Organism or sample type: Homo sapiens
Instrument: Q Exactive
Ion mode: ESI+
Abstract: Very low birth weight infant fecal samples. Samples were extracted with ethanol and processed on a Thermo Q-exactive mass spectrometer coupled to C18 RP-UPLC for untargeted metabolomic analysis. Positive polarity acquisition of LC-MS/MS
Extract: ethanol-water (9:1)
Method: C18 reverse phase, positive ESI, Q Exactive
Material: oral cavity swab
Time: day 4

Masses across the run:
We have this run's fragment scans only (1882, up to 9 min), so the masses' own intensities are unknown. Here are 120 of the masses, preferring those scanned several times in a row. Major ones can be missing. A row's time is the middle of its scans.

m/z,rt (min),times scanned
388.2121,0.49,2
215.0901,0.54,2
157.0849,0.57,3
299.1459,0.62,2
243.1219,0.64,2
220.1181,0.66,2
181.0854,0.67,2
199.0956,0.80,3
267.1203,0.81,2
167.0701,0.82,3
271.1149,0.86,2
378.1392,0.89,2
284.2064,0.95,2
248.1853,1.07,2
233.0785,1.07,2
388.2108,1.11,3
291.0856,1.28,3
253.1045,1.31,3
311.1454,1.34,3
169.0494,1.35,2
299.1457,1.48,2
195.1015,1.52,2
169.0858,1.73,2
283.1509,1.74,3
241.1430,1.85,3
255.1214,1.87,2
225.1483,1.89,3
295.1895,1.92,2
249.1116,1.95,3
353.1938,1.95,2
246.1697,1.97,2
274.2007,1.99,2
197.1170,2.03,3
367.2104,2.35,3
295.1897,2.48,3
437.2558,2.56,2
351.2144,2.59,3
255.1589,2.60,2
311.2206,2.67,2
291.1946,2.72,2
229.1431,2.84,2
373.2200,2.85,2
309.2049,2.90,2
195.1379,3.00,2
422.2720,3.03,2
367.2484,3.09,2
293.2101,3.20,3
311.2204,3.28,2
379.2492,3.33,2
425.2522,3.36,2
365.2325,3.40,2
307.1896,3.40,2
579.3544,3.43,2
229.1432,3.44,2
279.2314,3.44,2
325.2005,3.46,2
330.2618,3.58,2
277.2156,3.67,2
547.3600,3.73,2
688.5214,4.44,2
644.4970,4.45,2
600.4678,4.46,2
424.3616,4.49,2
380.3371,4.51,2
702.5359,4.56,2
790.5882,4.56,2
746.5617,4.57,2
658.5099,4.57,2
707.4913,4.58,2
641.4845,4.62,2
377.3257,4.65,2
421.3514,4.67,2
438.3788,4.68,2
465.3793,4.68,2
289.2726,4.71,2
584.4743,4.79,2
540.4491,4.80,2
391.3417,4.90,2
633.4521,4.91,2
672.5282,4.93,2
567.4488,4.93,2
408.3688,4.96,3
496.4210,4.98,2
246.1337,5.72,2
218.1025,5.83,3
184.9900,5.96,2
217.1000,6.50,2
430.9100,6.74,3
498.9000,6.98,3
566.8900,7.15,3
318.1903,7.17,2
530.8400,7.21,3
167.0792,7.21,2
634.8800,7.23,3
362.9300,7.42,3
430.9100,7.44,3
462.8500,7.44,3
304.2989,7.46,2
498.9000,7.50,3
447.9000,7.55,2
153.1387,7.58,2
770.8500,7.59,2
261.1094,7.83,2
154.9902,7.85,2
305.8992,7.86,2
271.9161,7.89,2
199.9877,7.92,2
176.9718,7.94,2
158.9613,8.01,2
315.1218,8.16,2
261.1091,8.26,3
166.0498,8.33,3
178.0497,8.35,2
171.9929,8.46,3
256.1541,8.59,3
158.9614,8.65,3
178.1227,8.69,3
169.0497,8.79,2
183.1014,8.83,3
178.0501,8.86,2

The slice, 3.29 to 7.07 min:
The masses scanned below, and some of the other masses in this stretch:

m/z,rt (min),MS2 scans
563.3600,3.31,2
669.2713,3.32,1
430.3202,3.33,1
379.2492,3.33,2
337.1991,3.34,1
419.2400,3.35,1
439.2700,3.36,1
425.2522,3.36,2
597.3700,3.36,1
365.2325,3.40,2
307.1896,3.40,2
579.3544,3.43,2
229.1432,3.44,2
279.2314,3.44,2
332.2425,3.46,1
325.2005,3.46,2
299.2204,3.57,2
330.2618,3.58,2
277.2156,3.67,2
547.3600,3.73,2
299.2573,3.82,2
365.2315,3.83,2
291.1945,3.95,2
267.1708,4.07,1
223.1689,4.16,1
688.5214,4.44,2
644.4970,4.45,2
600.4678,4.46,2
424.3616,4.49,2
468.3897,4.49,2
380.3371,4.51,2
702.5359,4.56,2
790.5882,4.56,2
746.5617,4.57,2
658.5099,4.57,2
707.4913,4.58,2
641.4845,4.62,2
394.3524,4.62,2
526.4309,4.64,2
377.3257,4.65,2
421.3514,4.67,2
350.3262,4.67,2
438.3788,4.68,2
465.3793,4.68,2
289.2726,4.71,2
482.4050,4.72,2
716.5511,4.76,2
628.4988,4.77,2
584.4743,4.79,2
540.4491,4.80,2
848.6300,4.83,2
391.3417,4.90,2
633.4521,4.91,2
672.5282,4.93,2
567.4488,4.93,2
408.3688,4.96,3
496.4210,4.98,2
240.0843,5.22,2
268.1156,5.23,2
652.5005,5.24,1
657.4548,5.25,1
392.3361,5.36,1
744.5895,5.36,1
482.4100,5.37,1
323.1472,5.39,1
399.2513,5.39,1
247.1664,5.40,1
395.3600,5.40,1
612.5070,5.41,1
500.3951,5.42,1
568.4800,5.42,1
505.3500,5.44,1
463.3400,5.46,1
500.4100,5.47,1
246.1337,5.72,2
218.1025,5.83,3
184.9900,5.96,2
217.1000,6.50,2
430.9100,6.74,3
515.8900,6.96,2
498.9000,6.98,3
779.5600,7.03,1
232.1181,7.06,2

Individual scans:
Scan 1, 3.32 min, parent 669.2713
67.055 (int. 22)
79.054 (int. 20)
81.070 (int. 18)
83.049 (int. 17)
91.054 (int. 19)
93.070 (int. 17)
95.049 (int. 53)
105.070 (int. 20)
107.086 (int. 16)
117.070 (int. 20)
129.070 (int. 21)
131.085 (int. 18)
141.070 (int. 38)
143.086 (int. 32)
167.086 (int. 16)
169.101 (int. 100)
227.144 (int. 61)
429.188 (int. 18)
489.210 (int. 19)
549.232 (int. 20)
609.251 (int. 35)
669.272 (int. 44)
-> Ion C30H46NaO15+, likely [M+Na]+ of C30H46O15; structure open. Another ion of the same compound would help confirm this. Estimated probability 0.86.
Assigned peaks:
  67.055 C5H7+
  79.054 C6H7+
  81.070 C6H9+
  83.049 C5H7O+
  91.054 C7H7+
  93.070 C7H9+
  95.049 C6H7O+
  105.070 C8H9+
  107.086 C8H11+
  117.070 C9H9+
  129.070 C10H9+
  131.085 C10H11+
  141.070 C11H9+
  143.086 C11H11+
  167.086 C13H11+
  169.101 C13H13+
  227.144 C16H19O+
  429.188 C22H30NaO7+
  489.210 C24H34NaO9+
  609.251 C28H42NaO13+
  669.272 C30H46NaO15+ (precursor)

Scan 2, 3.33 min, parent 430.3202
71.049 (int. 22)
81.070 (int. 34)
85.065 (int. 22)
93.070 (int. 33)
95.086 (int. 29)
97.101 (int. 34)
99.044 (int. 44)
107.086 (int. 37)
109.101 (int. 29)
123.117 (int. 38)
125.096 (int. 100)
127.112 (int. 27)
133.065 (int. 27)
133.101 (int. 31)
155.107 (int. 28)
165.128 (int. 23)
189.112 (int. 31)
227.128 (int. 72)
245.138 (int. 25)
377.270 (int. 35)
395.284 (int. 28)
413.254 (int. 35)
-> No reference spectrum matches. Formula: undetermined. Precursor loses H2O + NH3 to 395.284. By mass alone: 123.117 C9H15+, 109.101 C8H13+, 107.086 C8H11+, 97.101 C7H13+, 95.086 C7H11+, 93.070 C7H9+, 81.070 C6H9+.

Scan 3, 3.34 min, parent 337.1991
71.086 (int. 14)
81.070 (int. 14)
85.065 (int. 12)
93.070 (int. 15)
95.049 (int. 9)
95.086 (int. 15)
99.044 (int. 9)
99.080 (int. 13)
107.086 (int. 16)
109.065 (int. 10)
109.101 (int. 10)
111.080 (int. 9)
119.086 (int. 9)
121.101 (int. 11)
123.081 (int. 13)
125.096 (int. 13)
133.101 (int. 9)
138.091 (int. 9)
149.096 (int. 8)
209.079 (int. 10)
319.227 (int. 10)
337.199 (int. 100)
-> Tentative composition C19H29O5+. A better scan would help confirm this. Estimated probability 0.85.
Assigned peaks:
  71.086 C5H11+
  81.070 C6H9+
  85.065 C5H9O+
  93.070 C7H9+
  95.049 C6H7O+
  95.086 C7H11+
  99.044 C5H7O2+
  99.080 C6H11O+
  107.086 C8H11+
  109.065 C7H9O+
  109.101 C8H13+
  111.080 C7H11O+
  119.086 C9H11+
  149.096 C10H13O+
  337.199 C19H29O5+ (precursor)

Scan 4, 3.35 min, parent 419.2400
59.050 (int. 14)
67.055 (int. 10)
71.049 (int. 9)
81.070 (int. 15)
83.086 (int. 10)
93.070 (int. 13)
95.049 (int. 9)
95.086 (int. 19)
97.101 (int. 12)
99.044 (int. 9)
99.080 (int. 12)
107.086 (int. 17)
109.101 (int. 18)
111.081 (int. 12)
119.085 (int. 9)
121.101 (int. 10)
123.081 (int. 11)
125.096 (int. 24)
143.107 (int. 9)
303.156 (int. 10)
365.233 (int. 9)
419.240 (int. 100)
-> Ion C22H36NaO6+, likely [M+Na]+ of C22H36O6; structure open. A better scan would help confirm this. Estimated probability 0.72.
Assigned peaks:
  59.050 C3H7O+
  67.055 C5H7+
  71.049 C4H7O+
  81.070 C6H9+
  83.086 C6H11+
  93.070 C7H9+
  95.049 C6H7O+
  95.086 C7H11+
  97.101 C7H13+
  99.044 C5H7O2+
  99.080 C6H11O+
  107.086 C8H11+
  109.101 C8H13+
  111.081 C7H11O+
  119.085 C9H11+
  143.107 C8H15O2+
  303.156 C16H24NaO4+
  365.233 C21H33O5+
  419.240 C22H36NaO6+ (precursor)

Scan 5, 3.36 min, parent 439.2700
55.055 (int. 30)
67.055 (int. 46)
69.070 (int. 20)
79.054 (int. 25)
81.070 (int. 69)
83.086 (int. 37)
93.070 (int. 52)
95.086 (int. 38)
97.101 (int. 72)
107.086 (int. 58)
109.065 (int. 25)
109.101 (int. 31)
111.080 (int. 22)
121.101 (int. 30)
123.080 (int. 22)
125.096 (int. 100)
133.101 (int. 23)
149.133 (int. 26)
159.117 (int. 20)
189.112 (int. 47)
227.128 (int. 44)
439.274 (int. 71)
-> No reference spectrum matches. Formula candidates: C24H39O7+, score 0.31. By mass alone: 159.117 C12H15+, 149.133 C11H17+, 109.101 C8H13+, 107.086 C8H11+, 97.101 C7H13+, 95.086 C7H11+, 93.070 C7H9+, 83.086 C6H11+, 81.070 C6H9+, 79.054 C6H7+, 69.070 C5H9+, 67.055 C5H7+, 55.055 C4H7+.

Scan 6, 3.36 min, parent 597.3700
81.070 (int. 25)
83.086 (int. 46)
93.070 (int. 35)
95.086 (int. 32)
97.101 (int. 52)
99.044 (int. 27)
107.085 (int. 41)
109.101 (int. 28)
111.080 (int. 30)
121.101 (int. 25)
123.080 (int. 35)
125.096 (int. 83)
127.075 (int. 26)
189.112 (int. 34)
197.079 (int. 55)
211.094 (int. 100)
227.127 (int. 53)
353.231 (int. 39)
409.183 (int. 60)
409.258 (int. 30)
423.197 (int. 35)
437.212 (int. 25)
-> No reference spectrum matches. Formula: undetermined. By mass alone: 109.101 C8H13+, 107.085 C8H11+, 97.101 C7H13+, 95.086 C7H11+, 93.070 C7H9+, 83.086 C6H11+, 81.070 C6H9+.

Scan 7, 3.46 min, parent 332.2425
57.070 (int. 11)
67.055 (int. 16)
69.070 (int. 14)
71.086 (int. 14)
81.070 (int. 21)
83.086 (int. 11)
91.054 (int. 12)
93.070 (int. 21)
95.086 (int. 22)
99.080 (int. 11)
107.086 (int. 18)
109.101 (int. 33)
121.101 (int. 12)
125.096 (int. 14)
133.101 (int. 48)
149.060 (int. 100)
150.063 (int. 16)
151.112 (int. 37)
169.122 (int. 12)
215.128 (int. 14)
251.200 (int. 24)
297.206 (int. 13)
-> Tentative composition C17H34NO5+. Estimated probability 0.77.
Assigned peaks:
  57.070 C4H9+
  67.055 C5H7+
  69.070 C5H9+
  71.086 C5H11+
  81.070 C6H9+
  83.086 C6H11+
  91.054 C7H7+
  93.070 C7H9+
  95.086 C7H11+
  99.080 C6H11O+
  107.086 C8H11+
  109.101 C8H13+
  149.060 C9H9O2+
  151.112 C10H15O+
  169.122 C10H17O2+
  215.128 C11H19O4+
  251.200 C16H27O2+
  297.206 C17H29O4+

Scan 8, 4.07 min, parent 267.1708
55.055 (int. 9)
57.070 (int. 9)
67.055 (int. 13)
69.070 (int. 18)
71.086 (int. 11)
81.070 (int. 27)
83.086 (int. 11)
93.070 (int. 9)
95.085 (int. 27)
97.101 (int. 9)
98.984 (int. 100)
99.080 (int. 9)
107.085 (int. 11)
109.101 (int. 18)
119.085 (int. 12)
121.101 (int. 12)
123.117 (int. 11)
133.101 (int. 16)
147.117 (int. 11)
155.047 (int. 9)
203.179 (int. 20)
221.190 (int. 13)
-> Ion C12H28O4P+, likely [M+H]+ of C12H27O4P; structure open. Estimated probability 0.97.
Chance of each structure for C12H27O4P [M+H]+:
  6% Tributyl phosphate, CCCCOP(=O)(OCCCC)OCCCC
  4% Triisobutyl phosphate, CC(C)COP(=O)(OCC(C)C)OCC(C)C
  90% other
Assigned peaks:
  55.055 C4H7+
  57.070 C4H9+
  67.055 C5H7+
  69.070 C5H9+
  71.086 C5H11+
  81.070 C6H9+
  83.086 C6H11+
  93.070 C7H9+
  95.085 C7H11+
  97.101 C7H13+
  98.984 H4O4P+
  99.080 C6H11O+
  107.085 C8H11+
  109.101 C8H13+
  119.085 C9H11+
  123.117 C9H15+
  147.117 C11H15+
  155.047 C4H12O4P+

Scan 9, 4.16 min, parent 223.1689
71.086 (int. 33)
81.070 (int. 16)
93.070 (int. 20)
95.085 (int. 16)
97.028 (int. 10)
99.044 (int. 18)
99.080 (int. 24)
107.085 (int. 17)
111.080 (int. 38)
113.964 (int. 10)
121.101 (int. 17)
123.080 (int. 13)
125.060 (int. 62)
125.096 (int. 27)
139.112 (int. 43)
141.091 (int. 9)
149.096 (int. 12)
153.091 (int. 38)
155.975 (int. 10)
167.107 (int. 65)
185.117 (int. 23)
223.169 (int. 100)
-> Ion formula C14H23O2+; adduct and structure open. Estimated probability 0.99.
Assigned peaks:
  71.086 C5H11+
  81.070 C6H9+
  93.070 C7H9+
  95.085 C7H11+
  97.028 C5H5O2+
  99.044 C5H7O2+
  99.080 C6H11O+
  107.085 C8H11+
  111.080 C7H11O+
  125.060 C7H9O2+
  139.112 C9H15O+
  141.091 C8H13O2+
  149.096 C10H13O+
  153.091 C9H13O2+
  167.107 C10H15O2+
  223.169 C14H23O2+ (precursor)

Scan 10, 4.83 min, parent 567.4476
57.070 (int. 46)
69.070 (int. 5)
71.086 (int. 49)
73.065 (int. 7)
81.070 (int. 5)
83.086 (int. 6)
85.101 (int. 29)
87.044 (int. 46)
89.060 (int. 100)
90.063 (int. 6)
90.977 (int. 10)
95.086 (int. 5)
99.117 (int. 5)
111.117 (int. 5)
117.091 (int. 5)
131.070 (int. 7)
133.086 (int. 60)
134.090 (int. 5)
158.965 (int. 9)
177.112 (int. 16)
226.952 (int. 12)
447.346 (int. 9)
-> Ion C30H63O9+, likely [M+H]+ of C30H62O9; structure open. Estimated probability 0.95.
Chance of each structure for C30H62O9 [M+H]+:
  51% CCCCCCCCCCCCCCOCCOCCOCCOCCOCCOCCOCCOCCO
  49% other
Assigned peaks:
  57.070 C4H9+
  69.070 C5H9+
  71.086 C5H11+
  73.065 C4H9O+
  81.070 C6H9+
  83.086 C6H11+
  85.101 C6H13+
  87.044 C4H7O2+
  89.060 C4H9O2+
  95.086 C7H11+
  99.117 C7H15+
  111.117 C8H15+
  117.091 C6H13O2+
  131.070 C6H11O3+
  177.112 C8H17O4+

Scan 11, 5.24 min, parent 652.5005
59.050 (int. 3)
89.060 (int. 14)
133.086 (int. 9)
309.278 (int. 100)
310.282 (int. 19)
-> [M+NH4]+ of C34H66O10; a weak lead is CCCCCCCCC=CCCCCCCCC(=O)OCCOCCOCCOCCOCCOCCOCCOCCO or something close to it. Estimated probability 0.59. Class: Fatty Acyls.
Assigned peaks:
  309.278 C20H37O2+

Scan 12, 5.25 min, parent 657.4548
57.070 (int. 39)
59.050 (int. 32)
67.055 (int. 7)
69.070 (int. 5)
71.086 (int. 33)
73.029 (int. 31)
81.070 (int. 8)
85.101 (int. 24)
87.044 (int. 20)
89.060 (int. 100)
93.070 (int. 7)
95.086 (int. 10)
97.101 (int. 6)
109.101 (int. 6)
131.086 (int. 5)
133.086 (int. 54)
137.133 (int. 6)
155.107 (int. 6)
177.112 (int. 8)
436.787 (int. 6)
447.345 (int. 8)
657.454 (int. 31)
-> Comes out with scan 11, and together they fit one molecule, C34H66O10, as [M+NH4]+ there and [M+Na]+ here. Without that clue: Ion formula C36H65O10+; adduct and structure open. Another ion of the same compound would help confirm this. Estimated probability 0.94.
Assigned peaks:
  57.070 C4H9+
  59.050 C3H7O+
  67.055 C5H7+
  69.070 C5H9+
  71.086 C5H11+
  73.029 C3H5O2+
  81.070 C6H9+
  85.101 C6H13+
  87.044 C4H7O2+
  93.070 C7H9+
  95.086 C7H11+
  97.101 C7H13+
  109.101 C8H13+
  131.086 C10H11+
  137.133 C10H17+
  155.107 C9H15O2+
  447.345 C28H47O4+
  657.454 C36H65O10+ (precursor)

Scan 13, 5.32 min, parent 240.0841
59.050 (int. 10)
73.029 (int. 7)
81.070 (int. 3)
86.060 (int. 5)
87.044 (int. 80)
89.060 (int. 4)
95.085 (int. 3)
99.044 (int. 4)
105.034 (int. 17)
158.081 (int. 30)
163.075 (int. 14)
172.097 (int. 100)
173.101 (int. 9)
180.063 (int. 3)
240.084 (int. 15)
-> Tentative composition C9H15NNaO5+. Another ion of the same compound would help confirm this. Estimated probability 0.72.
Assigned peaks:
  59.050 C3H7O+
  73.029 C3H5O2+
  86.060 C4H8NO+
  87.044 C4H7O2+
  89.060 C4H9O2+
  105.034 C7H5O+
  158.081 C7H12NO3+
  172.097 C8H14NO3+
  240.084 C9H15NNaO5+ (precursor)

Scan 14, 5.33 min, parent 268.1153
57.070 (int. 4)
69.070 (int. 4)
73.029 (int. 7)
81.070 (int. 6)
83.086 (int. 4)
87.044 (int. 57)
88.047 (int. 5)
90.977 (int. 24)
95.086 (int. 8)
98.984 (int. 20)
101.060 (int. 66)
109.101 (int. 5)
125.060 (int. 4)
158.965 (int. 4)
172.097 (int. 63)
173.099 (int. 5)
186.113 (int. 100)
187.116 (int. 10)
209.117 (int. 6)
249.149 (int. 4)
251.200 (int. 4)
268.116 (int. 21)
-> Ion C11H19NNaO5+, likely [M+Na]+ of C11H19NO5; structure open. Another ion of the same compound would help confirm this. Estimated probability 0.72.
Assigned peaks:
  57.070 C4H9+
  69.070 C5H9+
  73.029 C3H5O2+
  81.070 C6H9+
  87.044 C4H7O2+
  95.086 C7H11+
  101.060 C5H9O2+
  109.101 C8H13+
  172.097 C8H14NO3+
  186.113 C9H16NO3+
  268.116 C11H19NNaO5+ (precursor)

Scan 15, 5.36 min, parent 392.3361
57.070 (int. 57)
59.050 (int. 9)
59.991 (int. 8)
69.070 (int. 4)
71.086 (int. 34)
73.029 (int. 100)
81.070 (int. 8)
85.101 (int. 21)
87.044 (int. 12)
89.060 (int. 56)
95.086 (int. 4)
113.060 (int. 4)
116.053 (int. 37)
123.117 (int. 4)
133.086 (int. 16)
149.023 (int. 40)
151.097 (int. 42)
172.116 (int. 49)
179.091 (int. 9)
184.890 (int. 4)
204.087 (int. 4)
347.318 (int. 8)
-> Ion C21H46NO5+, likely [M+NH4]+ of C21H42O5; structure open. Estimated probability 0.76.
Chance of each structure for C21H42O5 [M+NH4]+:
  17% CCCCCCCCCCCCCCOCCOCCOCCOC=O (in silico)
  83% other
Assigned peaks:
  57.070 C4H9+
  59.050 C3H7O+
  69.070 C5H9+
  71.086 C5H11+
  73.029 C3H5O2+
  81.070 C6H9+
  85.101 C6H13+
  87.044 C4H7O2+
  123.117 C9H15+
  151.097 C6H15O4+
  179.091 C7H15O5+
  347.318 C20H43O4+

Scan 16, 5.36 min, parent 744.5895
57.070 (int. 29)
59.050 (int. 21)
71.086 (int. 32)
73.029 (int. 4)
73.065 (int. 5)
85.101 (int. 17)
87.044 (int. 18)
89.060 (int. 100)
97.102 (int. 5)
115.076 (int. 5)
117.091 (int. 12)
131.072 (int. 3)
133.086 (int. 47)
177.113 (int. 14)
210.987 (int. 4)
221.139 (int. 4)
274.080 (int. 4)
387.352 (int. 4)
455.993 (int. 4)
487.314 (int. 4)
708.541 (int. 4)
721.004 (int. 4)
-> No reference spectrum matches. Formula: undetermined. By mass alone: 89.060 C4H9O2+, 87.044 C4H7O2+, 85.101 C6H13+, 71.086 C5H11+, 59.050 C3H7O+, 57.070 C4H9+. Possible markers: 89.060 (polyethylene glycol unit).

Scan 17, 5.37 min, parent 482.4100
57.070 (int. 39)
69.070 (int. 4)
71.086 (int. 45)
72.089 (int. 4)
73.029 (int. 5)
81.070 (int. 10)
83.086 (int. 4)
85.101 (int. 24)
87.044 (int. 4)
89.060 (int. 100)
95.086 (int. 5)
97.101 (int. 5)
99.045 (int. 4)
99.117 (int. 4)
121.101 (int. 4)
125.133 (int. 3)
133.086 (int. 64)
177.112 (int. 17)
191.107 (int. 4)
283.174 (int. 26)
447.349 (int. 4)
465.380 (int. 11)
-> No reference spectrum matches. Formula: undetermined. By mass alone: 95.086 C7H11+, 89.060 C4H9O2+, 85.101 C6H13+, 81.070 C6H9+, 71.086 C5H11+, 57.070 C4H9+. Possible markers: 89.060 (polyethylene glycol unit).

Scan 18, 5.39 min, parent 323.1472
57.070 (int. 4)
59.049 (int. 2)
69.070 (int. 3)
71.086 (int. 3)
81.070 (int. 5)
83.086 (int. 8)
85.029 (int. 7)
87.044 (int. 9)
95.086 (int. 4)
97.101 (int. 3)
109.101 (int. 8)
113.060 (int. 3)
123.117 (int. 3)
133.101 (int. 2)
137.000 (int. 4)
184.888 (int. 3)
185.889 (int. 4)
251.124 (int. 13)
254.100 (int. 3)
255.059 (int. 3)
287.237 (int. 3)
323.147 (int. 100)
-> Tentative composition C15H24NaO6+. A better scan would help confirm this. Estimated probability 0.68.
Assigned peaks:
  57.070 C4H9+
  59.049 C3H7O+
  69.070 C5H9+
  71.086 C5H11+
  81.070 C6H9+
  83.086 C6H11+
  85.029 C4H5O2+
  87.044 C4H7O2+
  95.086 C7H11+
  97.101 C7H13+
  109.101 C8H13+
  113.060 C6H9O2+
  123.117 C9H15+
  251.124 C12H20NaO4+
  323.147 C15H24NaO6+ (precursor)

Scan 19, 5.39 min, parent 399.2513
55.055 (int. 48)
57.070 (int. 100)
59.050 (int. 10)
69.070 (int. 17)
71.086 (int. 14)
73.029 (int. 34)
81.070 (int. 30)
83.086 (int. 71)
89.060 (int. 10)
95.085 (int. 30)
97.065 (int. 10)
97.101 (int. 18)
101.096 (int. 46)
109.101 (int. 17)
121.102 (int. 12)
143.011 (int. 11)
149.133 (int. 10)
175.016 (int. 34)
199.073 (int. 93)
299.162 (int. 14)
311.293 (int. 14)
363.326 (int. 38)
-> Likely Tri(butoxyethyl)phosphate, CCCCOCCOP(=O)(OCCOCCCC)OCCOCCCC (C18H39O7P, [M+H]+). Estimated probability 0.83.
Chance of each structure for C18H39O7P [M+H]+:
  83% Tri(butoxyethyl)phosphate, CCCCOCCOP(=O)(OCCOCCCC)OCCOCCCC
  17% other
Assigned peaks:
  55.055 C4H7+
  57.070 C4H9+ (piece *CCCC)
  59.050 C3H7O+
  69.070 C5H9+
  71.086 C5H11+
  73.029 C3H5O2+
  81.070 C6H9+
  83.086 C6H11+
  89.060 C4H9O2+
  95.085 C7H11+
  97.065 C6H9O+
  97.101 C7H13+
  101.096 C6H13O+ (piece *CCOCCCC)
  109.101 C8H13+
  143.011 C2H8O5P+
  149.133 C11H17+
  175.016 C6H8O4P+
  199.073 C6H16O5P+
  299.162 C12H28O6P+ (piece *OP(=O)(OCCOCCCC)OCCOCCCC)

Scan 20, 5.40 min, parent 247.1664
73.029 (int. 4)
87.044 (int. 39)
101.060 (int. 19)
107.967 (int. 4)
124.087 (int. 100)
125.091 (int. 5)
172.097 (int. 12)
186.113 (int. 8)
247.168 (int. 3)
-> Tentative composition C12H19N6+. Another ion of the same compound would help confirm this. Estimated probability 0.57.
Assigned peaks:
  124.087 C6H10N3+
  247.168 C12H19N6+ (precursor)

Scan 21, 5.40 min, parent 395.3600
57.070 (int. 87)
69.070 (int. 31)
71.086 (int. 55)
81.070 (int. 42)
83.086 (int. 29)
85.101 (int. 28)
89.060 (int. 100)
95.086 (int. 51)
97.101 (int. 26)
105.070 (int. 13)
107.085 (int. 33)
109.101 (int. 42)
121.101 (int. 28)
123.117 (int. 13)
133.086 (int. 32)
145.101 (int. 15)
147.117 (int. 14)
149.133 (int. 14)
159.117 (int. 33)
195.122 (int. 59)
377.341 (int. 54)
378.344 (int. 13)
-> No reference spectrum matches. Formula: undetermined. By mass alone: 159.117 C12H15+, 149.133 C11H17+, 147.117 C11H15+, 145.101 C11H13+, 123.117 C9H15+, 109.101 C8H13+, 107.085 C8H11+, 105.070 C8H9+, 97.101 C7H13+, 95.086 C7H11+, 89.060 C4H9O2+, 85.101 C6H13+, 83.086 C6H11+, 81.070 C6H9+, 71.086 C5H11+, 69.070 C5H9+, 57.070 C4H9+. Possible markers: 89.060 (polyethylene glycol unit).

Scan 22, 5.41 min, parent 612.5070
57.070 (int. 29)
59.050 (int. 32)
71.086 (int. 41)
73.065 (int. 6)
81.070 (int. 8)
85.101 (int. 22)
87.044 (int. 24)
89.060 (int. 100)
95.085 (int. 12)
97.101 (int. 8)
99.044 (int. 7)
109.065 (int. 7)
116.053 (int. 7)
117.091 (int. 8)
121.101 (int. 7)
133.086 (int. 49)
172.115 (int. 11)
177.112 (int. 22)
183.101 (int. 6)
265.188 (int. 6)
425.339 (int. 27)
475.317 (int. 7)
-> Ion C32H70NO9+, likely [M+NH4]+ of C32H66O9; structure open. Estimated probability 0.82.
Chance of each structure for C32H66O9 [M+NH4]+:
  47% CCCCCCCCCCCCCCCCOCCOCCOCCOCCOCCOCCOCCOCCO
  53% other
Assigned peaks:
  57.070 C4H9+
  59.050 C3H7O+
  71.086 C5H11+
  73.065 C4H9O+
  81.070 C6H9+
  85.101 C6H13+
  87.044 C4H7O2+
  95.085 C7H11+
  97.101 C7H13+
  99.044 C5H7O2+
  109.065 C7H9O+
  117.091 C6H13O2+
  183.101 C10H15O3+

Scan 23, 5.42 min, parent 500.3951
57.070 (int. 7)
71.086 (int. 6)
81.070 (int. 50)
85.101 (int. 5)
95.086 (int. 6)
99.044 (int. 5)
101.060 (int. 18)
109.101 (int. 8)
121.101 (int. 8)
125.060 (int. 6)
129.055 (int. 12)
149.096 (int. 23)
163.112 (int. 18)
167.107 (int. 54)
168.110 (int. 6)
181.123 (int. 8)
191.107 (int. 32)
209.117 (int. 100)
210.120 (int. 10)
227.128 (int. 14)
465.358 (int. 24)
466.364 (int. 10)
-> Ion C28H54NO6+, likely [M+NH4]+ of C28H50O6; structure open. A better scan would help confirm this. Estimated probability 0.84.
Assigned peaks:
  57.070 C4H9+
  71.086 C5H11+
  81.070 C6H9+
  85.101 C6H13+
  95.086 C7H11+
  99.044 C5H7O2+
  101.060 C5H9O2+
  109.101 C8H13+
  125.060 C7H9O2+
  129.055 C6H9O3+
  149.096 C10H13O+
  163.112 C11H15O+
  167.107 C10H15O2+
  181.123 C11H17O2+
  191.107 C12H15O2+
  209.117 C12H17O3+
  227.128 C12H19O4+
  465.358 C28H49O5+

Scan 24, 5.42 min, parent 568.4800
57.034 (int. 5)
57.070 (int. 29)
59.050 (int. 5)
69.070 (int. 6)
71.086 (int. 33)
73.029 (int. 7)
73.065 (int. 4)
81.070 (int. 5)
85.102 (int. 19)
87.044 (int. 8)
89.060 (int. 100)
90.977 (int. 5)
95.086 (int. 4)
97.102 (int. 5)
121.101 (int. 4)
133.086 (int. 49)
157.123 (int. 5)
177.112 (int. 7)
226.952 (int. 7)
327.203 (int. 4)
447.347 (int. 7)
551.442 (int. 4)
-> [M+NH4]+ of C30H62O8; a weak lead is CCCCCCCCCCCCCCCCOCCOCCOCCOCCOCCOCCOCCO or something close to it. Estimated probability 0.64. Class: Organooxygen compounds.
Assigned peaks:
  57.034 C3H5O+
  57.070 C4H9+
  59.050 C3H7O+
  69.070 C5H9+
  71.086 C5H11+
  73.029 C3H5O2+
  73.065 C4H9O+
  81.070 C6H9+
  85.102 C6H13+
  87.044 C4H7O2+
  95.086 C7H11+
  97.102 C7H13+
  157.123 C9H17O2+
  327.203 C14H31O8+

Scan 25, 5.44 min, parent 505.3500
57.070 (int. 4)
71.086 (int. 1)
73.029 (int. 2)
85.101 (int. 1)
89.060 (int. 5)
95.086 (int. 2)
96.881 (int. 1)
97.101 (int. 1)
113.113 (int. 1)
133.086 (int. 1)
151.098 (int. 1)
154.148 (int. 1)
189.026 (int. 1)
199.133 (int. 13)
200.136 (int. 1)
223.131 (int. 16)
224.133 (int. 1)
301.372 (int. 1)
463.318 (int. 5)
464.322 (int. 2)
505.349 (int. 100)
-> Elutes with scan 23, and the two masses fit one molecule, C28H50O6, as [M+NH4]+ there and [M+Na]+ here. Going by this scan only: Tentative composition C30H49O6+. A better scan would help confirm this. Estimated probability 0.75.
Assigned peaks:
  57.070 C4H9+
  71.086 C5H11+
  73.029 C3H5O2+
  85.101 C6H13+
  95.086 C7H11+
  97.101 C7H13+
  199.133 C11H19O3+
  505.349 C30H49O6+ (precursor)

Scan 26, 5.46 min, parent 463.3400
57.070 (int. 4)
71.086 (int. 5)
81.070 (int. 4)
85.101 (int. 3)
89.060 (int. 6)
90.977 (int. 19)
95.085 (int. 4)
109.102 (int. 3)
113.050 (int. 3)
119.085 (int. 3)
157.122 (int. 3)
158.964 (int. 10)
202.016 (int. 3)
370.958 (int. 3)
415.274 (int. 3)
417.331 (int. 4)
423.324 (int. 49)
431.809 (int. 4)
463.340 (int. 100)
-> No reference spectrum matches. Formula: undetermined. By mass alone: 119.085 C9H11+, 109.102 C8H13+, 95.085 C7H11+, 89.060 C4H9O2+, 85.101 C6H13+, 81.070 C6H9+, 71.086 C5H11+, 57.070 C4H9+.

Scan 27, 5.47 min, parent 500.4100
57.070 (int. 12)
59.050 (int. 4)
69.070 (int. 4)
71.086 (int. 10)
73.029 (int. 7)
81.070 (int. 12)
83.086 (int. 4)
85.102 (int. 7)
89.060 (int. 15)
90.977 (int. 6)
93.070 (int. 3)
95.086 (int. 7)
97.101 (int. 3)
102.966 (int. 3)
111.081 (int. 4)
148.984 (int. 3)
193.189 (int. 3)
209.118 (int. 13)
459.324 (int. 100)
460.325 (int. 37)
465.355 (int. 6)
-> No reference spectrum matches. Formula: undetermined. By mass alone: 95.086 C7H11+, 89.060 C4H9O2+, 85.102 C6H13+, 81.070 C6H9+, 73.029 C3H5O2+, 71.086 C5H11+, 57.070 C4H9+. Possible markers: 89.060 (polyethylene glycol unit).

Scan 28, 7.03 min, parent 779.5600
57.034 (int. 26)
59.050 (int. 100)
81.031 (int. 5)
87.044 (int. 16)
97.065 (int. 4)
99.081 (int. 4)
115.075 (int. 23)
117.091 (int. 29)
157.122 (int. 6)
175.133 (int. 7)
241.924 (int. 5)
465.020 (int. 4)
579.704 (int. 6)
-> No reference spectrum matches. Formula: undetermined. By mass alone: 87.044 C4H7O2+, 59.050 C3H7O+, 57.034 C3H5O+.

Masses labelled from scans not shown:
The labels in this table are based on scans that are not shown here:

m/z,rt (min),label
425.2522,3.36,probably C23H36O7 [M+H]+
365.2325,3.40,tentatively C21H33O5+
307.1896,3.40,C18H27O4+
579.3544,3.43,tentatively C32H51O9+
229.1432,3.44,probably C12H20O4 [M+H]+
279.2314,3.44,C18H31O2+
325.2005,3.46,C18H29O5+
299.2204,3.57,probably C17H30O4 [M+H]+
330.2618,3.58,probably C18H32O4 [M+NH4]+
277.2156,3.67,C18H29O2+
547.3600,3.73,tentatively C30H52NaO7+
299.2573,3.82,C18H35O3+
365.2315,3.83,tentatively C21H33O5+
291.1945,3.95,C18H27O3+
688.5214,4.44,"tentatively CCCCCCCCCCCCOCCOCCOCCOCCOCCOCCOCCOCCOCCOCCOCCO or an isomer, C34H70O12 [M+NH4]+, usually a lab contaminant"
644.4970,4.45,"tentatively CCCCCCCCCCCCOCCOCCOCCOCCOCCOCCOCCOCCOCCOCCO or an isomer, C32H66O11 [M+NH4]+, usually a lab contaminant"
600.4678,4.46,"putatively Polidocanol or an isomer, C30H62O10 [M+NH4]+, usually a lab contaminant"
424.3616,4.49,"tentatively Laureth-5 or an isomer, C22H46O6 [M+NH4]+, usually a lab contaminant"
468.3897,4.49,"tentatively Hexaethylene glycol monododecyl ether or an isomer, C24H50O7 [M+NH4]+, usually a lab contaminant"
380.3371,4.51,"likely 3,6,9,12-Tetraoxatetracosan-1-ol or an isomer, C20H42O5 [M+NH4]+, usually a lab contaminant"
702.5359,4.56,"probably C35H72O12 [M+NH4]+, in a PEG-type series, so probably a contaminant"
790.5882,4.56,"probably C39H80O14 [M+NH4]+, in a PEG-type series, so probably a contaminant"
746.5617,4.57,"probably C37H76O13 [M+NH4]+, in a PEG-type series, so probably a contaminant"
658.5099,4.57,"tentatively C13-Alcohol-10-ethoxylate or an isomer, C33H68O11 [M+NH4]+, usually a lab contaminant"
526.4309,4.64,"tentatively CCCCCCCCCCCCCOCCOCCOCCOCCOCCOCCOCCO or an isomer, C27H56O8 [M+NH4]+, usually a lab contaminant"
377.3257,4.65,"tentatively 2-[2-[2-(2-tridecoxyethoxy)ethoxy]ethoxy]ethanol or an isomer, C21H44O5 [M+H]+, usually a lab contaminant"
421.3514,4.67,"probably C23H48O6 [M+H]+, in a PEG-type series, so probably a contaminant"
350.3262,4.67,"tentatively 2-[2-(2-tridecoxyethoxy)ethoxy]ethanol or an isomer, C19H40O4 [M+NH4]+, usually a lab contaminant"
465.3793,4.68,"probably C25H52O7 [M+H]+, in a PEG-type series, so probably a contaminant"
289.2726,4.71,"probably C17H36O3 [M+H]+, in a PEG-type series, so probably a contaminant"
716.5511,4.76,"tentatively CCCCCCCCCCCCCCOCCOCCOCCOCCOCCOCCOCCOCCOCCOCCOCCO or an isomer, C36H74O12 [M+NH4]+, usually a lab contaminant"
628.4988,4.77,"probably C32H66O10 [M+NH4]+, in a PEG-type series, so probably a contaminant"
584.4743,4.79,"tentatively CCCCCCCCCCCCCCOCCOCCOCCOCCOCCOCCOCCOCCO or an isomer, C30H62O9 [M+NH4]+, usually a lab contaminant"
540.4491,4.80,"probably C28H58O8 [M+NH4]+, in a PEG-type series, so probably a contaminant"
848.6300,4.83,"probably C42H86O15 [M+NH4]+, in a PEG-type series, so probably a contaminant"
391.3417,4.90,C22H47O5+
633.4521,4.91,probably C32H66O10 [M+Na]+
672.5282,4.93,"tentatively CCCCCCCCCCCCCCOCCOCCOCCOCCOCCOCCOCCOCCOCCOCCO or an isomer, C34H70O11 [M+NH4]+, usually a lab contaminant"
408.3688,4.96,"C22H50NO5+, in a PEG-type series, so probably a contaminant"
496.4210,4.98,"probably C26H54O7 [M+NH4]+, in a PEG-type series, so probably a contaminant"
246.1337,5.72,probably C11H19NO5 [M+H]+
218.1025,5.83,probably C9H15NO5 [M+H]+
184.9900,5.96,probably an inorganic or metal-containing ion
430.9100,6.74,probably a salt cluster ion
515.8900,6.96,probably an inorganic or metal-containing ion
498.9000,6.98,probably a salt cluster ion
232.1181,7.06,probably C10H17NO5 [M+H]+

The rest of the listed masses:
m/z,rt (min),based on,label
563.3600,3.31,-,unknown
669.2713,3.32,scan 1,probably C30H46O15 [M+Na]+
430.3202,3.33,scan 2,unknown
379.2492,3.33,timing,probably [M+H-H2O]+ of the molecule that gives 419.2400 (C22H36O6)
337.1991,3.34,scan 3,tentatively C19H29O5+
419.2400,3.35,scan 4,probably C22H36O6 [M+Na]+
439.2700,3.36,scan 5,unknown
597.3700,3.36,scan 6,unknown
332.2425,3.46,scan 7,tentatively C17H34NO5+
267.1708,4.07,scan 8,probably C12H27O4P [M+H]+
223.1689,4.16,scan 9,C14H23O2+
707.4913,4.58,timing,"probably [M+Na]+ of the molecule that gives 702.5359 (C35H72O12), in a PEG-type series, so probably a contaminant"
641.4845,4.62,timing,"probably [M+H]+ of the molecule that gives 658.5099 (tentatively C13-Alcohol-10-ethoxylate or an isomer), usually a lab contaminant"
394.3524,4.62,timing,"probably [M+NH4]+ of the molecule that gives 377.3257 (C21H44O5), usually a lab contaminant"
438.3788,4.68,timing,"probably [M+NH4]+ of the molecule that gives 421.3514 (C23H48O6), in a PEG-type series, so probably a contaminant"
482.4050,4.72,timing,"probably [M+NH4]+ of the molecule that gives 465.3793 (C25H52O7), in a PEG-type series, so probably a contaminant"
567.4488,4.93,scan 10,probably C30H62O9 [M+H]+
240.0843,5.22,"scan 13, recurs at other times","tentatively C9H15NNaO5+ (perhaps background, or a peak's tail)"
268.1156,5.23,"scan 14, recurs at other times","probably C11H19NO5 [M+Na]+ (perhaps background, or a peak's tail)"
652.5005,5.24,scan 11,"tentatively CCCCCCCCC=CCCCCCCCC(=O)OCCOCCOCCOCCOCCOCCOCCOCCO or an isomer, C34H66O10 [M+NH4]+, usually a lab contaminant"
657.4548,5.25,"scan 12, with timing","probably C36H65O10+, though it may just be [M+Na]+ of the molecule that gives 652.5005 (C34H66O10), usually a lab contaminant"
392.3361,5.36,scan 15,probably C21H42O5 [M+NH4]+
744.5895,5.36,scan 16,unknown
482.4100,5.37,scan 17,unknown
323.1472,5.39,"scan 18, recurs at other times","tentatively C15H24NaO6+ (perhaps background, or a peak's tail)"
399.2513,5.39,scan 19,"likely Tri(butoxyethyl)phosphate, C18H39O7P [M+H]+, usually a lab contaminant"
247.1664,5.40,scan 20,tentatively C12H19N6+
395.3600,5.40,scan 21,unknown
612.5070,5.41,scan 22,probably C32H66O9 [M+NH4]+
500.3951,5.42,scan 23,probably C28H50O6 [M+NH4]+
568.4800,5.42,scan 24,"tentatively CCCCCCCCCCCCCCCCOCCOCCOCCOCCOCCOCCOCCO or an isomer, C30H62O8 [M+NH4]+, usually a lab contaminant"
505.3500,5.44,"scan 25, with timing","tentatively C30H49O6+, though it may just be [M+Na]+ of the molecule that gives 500.3951 (C28H50O6)"
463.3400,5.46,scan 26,unknown
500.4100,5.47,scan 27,unknown
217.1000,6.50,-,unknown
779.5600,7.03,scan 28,unknown

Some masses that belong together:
- At 3.35 min, 2 masses probably come from one molecule, C22H36O6: 419.2400 [M+Na]+ and 379.2492 [M+H-H2O]+.
- At 4.56 min, 2 masses probably come from one molecule, C35H72O12, in a PEG-type series, so probably a contaminant: 702.5359 [M+NH4]+ and 707.4913 [M+Na]+.
- At 4.57 min, 2 masses probably come from one molecule, tentatively C13-Alcohol-10-ethoxylate or an isomer (C33H68O11), usually a lab contaminant: 658.5099 [M+NH4]+ and 641.4845 [M+H]+.
- At 4.65 min, 2 masses probably come from one molecule, tentatively 2-[2-[2-(2-tridecoxyethoxy)ethoxy]ethoxy]ethanol or an isomer (C21H44O5), usually a lab contaminant: 377.3257 [M+H]+ and 394.3524 [M+NH4]+.
- At 4.67 min, 2 masses probably come from one molecule, C23H48O6, in a PEG-type series, so probably a contaminant: 421.3514 [M+H]+ and 438.3788 [M+NH4]+.
- At 4.68 min, 2 masses probably come from one molecule, C25H52O7, in a PEG-type series, so probably a contaminant: 465.3793 [M+H]+ and 482.4050 [M+NH4]+.